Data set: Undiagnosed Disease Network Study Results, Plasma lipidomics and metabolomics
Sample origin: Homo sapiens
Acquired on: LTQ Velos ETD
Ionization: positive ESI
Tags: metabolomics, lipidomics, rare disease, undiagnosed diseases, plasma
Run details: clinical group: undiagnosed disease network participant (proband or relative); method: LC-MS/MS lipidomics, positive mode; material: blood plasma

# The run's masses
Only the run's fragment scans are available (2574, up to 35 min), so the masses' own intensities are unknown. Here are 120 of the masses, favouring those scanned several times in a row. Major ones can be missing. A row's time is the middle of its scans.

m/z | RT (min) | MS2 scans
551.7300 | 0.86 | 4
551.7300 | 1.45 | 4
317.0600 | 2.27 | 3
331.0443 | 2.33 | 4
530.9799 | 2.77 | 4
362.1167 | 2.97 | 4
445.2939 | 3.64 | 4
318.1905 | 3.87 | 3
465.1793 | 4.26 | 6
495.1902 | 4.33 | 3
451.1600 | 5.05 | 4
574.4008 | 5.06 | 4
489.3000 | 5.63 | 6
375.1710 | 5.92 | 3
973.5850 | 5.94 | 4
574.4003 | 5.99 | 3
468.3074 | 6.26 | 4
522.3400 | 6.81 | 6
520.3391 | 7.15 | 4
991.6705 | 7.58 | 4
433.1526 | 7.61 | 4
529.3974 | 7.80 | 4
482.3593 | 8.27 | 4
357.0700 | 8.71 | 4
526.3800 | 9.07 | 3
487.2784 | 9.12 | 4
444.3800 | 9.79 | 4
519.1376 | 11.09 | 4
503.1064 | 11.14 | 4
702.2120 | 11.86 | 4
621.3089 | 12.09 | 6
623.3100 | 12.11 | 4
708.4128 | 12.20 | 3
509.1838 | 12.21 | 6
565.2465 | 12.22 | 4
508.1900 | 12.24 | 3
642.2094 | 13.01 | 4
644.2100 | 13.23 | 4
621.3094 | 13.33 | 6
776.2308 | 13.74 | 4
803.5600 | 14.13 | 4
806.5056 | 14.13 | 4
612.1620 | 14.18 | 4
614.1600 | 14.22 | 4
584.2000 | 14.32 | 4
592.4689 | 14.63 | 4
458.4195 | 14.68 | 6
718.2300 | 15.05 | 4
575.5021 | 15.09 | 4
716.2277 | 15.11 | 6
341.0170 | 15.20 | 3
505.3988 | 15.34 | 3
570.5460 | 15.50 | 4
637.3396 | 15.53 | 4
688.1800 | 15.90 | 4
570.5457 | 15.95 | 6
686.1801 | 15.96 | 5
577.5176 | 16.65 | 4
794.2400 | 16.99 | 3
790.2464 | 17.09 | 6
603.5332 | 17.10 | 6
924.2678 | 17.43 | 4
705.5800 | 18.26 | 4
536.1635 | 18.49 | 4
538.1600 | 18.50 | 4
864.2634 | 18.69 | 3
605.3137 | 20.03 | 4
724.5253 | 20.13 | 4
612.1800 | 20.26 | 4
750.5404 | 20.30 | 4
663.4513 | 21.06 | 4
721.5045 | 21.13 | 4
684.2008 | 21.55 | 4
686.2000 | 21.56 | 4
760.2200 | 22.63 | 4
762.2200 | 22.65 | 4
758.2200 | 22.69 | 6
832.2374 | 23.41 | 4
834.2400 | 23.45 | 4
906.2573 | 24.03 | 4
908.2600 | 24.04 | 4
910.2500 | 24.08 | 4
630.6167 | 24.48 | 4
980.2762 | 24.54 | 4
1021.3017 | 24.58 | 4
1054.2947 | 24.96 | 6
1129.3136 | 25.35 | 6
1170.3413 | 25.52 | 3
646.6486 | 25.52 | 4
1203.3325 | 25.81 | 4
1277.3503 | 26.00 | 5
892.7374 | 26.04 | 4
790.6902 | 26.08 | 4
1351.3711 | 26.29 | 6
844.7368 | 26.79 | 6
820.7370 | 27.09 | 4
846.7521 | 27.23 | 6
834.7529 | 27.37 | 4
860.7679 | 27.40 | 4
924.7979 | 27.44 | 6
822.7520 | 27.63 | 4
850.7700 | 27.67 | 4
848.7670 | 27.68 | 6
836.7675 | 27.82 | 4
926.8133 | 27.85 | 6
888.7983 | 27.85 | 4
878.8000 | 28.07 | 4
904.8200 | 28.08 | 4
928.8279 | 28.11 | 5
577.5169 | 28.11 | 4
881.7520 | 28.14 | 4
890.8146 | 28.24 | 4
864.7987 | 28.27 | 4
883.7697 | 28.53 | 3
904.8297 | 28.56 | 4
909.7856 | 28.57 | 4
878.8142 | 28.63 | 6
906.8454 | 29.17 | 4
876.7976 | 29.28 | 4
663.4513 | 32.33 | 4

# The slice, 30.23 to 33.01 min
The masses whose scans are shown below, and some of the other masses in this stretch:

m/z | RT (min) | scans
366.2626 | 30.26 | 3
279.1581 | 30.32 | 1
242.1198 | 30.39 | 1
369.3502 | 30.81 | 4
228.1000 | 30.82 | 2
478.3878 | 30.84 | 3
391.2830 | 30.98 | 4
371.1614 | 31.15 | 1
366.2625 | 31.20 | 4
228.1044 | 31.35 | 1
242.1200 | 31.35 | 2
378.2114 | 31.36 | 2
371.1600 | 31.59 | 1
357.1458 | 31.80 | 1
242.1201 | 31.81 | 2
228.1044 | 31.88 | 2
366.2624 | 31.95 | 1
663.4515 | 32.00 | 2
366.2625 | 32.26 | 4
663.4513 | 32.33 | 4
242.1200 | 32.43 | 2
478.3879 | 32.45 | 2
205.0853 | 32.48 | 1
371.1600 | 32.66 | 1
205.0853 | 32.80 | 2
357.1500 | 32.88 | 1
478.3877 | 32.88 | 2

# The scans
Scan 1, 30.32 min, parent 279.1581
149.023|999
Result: Ion C16H23O4+, likely [M+H]+ of C16H22O4; structure open. (p = 0.83). Likely class: Benzene and substituted derivatives.
Structure candidates for C16H22O4 [M+H]+, most likely first:
Dibutyl phthalate, CCCCOC(=O)c1ccccc1C(=O)OCCCC (0.27)
Diisobutyl phthalate, CC(C)COC(=O)c1ccccc1C(=O)OCC(C)C (0.07)
Octyl hydrogen phthalate, CCCCCCCCOC(=O)c1ccccc1C(=O)O (0.07)
none of these (0.59)

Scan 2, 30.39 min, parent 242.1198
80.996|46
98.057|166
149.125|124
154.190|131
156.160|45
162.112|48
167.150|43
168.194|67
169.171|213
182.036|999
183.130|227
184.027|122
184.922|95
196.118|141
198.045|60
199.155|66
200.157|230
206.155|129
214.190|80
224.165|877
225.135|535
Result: Best ion formula, uncertain: C12H20NO2S+. A better scan would help confirm this. Much of the strong signal is not assigned to this ion.

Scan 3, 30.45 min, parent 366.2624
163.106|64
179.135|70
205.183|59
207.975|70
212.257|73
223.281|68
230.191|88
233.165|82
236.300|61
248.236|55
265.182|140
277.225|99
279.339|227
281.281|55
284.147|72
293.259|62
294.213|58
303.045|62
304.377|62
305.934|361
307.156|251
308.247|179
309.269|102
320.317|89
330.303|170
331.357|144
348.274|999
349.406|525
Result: Best ion formula, uncertain: C21H36NO4+. Much of the strong signal is not assigned to this ion.

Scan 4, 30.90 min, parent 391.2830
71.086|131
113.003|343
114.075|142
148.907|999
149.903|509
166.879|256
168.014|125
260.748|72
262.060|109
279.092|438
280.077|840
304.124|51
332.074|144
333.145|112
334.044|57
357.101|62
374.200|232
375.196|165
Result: Best ion formula, uncertain: C24H39O4+. A better scan would help confirm this. Much of the strong signal is not assigned to this ion.

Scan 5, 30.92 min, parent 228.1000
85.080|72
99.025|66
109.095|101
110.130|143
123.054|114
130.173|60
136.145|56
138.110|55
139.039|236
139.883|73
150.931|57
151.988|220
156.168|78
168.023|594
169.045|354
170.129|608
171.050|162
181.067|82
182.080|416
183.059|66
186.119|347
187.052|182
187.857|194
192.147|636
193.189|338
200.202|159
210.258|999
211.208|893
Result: Not annotated.

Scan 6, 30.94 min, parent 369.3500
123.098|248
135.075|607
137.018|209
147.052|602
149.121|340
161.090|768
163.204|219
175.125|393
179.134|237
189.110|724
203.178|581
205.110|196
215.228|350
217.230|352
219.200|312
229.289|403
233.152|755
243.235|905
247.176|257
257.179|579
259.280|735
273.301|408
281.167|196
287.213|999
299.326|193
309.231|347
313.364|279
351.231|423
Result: Composition C27H45+; not identified further. A better scan would help confirm this. Much of the strong signal is not assigned to this ion.

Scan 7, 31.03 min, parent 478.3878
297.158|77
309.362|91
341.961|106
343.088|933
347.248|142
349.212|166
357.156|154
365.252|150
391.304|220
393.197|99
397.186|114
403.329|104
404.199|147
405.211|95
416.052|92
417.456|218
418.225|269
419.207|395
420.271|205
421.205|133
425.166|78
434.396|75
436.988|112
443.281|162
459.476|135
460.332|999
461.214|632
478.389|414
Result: Best ion formula, uncertain: C29H52NO4+. A better scan would help confirm this. Much of the strong signal is not assigned to this ion.

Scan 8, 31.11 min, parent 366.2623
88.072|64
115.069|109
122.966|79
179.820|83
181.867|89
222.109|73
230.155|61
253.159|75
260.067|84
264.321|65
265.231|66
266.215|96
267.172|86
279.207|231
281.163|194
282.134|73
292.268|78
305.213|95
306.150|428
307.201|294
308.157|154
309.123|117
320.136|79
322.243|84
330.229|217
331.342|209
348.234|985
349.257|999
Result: Best ion formula, uncertain: C21H36NO4+. A better scan would help confirm this. Much of the strong signal is not assigned to this ion.

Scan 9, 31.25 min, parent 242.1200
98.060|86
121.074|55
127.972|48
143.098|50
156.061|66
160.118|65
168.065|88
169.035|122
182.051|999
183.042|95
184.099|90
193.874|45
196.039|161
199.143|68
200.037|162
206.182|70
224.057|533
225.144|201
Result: Best ion formula, uncertain: C12H20NO2S+. A better scan would help confirm this. Much of the strong signal is not assigned to this ion.

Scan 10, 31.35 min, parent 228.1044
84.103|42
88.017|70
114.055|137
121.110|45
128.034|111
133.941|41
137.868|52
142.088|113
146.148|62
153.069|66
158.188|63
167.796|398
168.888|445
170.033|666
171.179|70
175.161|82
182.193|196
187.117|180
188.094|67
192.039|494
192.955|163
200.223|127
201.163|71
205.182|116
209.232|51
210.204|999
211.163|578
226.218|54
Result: Low-mass fragments fit 114.055 C5H8NO2+.

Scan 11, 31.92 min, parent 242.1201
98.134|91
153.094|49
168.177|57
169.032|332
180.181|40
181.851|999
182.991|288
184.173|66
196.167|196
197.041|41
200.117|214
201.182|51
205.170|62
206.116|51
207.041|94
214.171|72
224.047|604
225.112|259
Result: Best ion formula, uncertain: C12H20NO2S+. A better scan would help confirm this. Much of the strong signal is not assigned to this ion.

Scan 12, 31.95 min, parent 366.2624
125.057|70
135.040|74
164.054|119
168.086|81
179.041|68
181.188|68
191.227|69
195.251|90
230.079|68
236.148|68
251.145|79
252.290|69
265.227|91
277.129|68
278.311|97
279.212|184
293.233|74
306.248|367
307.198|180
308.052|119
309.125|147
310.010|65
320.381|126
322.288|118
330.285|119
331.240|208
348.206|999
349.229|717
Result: Best ion formula, uncertain: C21H36NO4+. A better scan would help confirm this. Much of the strong signal is not assigned to this ion.

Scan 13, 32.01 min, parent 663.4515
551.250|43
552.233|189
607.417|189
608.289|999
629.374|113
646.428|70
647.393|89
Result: Composition C42H64O4P+; not identified further. A better scan would help confirm this. Much of the strong signal is not assigned to this ion.

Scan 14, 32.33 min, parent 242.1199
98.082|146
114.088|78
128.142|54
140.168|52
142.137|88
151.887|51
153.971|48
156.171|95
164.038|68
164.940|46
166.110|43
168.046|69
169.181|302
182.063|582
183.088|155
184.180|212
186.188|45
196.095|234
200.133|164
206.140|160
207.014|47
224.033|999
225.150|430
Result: Best ion formula, uncertain: C12H20NO2S+. A better scan would help confirm this. Much of the strong signal is not assigned to this ion.

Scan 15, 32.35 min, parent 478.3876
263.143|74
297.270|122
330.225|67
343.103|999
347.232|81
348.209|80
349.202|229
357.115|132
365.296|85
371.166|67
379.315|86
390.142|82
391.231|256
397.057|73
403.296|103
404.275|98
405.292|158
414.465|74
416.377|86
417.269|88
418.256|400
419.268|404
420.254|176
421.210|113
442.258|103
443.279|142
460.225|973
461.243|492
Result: Best ion formula, uncertain: C29H52NO4+. Much of the strong signal is not assigned to this ion.

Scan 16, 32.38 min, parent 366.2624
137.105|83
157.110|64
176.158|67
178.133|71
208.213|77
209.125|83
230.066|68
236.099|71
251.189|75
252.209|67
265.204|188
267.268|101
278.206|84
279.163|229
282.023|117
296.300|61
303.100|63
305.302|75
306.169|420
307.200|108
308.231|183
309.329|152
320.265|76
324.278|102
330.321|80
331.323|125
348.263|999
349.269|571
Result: Best ion formula, uncertain: C21H36NO4+. Much of the strong signal is not assigned to this ion.

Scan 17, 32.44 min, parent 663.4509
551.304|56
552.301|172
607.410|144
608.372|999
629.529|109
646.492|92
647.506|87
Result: Composition C42H64O4P+; not identified further. A better scan would help confirm this. Much of the strong signal is not assigned to this ion.

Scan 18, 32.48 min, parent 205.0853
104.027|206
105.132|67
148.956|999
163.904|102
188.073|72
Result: Best ion formula, uncertain: C12H13O3+. A better scan would help confirm this. Much of the strong signal is not assigned to this ion.

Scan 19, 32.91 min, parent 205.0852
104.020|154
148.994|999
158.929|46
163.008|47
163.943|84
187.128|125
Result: Composition C12H13O3+; not identified further. A better scan would help confirm this. Much of the strong signal is not assigned to this ion.

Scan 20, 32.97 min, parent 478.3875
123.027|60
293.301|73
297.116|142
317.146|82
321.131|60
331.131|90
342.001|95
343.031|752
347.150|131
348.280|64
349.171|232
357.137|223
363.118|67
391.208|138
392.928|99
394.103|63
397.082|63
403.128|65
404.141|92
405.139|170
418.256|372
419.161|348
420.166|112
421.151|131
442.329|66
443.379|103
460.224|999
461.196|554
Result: Best ion formula, uncertain: C29H52NO4+. Much of the strong signal is not assigned to this ion.

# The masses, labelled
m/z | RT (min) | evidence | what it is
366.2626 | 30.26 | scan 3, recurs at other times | tentatively C21H36NO4+ (the spectrum may be mixed) (perhaps background, or a peak's tail)
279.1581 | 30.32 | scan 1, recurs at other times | probably C16H22O4 [M+H]+ (perhaps background, or a peak's tail)
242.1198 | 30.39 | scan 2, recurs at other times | tentatively C12H20NO2S+ (the spectrum may be mixed) (perhaps background, or a peak's tail)
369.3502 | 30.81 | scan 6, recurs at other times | probably C27H45+ (the spectrum may be mixed) (perhaps background, or a peak's tail)
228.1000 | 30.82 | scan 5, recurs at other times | unassigned (perhaps background, or a peak's tail)
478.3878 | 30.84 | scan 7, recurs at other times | tentatively C29H52NO4+ (the spectrum may be mixed) (perhaps background, or a peak's tail)
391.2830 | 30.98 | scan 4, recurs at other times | tentatively C24H39O4+ (the spectrum may be mixed) (perhaps background, or a peak's tail)
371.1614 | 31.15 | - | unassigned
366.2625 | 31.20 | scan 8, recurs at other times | tentatively C21H36NO4+ (the spectrum may be mixed) (perhaps background, or a peak's tail)
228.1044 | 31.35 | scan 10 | unassigned
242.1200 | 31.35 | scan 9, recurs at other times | tentatively C12H20NO2S+ (the spectrum may be mixed) (perhaps background, or a peak's tail)
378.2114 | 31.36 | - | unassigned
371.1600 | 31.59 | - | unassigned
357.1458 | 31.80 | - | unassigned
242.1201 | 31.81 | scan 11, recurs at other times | tentatively C12H20NO2S+ (the spectrum may be mixed) (perhaps background, or a peak's tail)
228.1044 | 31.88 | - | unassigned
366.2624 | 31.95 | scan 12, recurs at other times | tentatively C21H36NO4+ (the spectrum may be mixed) (perhaps background, or a peak's tail)
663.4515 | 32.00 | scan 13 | probably C42H64O4P+ (the spectrum may be mixed)
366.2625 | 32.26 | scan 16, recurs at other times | tentatively C21H36NO4+ (the spectrum may be mixed) (perhaps background, or a peak's tail)
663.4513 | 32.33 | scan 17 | probably C42H64O4P+ (the spectrum may be mixed)
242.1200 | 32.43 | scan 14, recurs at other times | tentatively C12H20NO2S+ (the spectrum may be mixed) (perhaps background, or a peak's tail)
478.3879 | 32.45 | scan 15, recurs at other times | tentatively C29H52NO4+ (the spectrum may be mixed) (perhaps background, or a peak's tail)
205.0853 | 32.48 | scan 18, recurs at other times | tentatively C12H13O3+ (the spectrum may be mixed) (perhaps background, or a peak's tail)
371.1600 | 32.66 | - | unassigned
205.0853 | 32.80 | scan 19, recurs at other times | probably C12H13O3+ (the spectrum may be mixed) (perhaps background, or a peak's tail)
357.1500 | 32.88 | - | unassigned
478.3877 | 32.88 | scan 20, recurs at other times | tentatively C29H52NO4+ (the spectrum may be mixed) (perhaps background, or a peak's tail)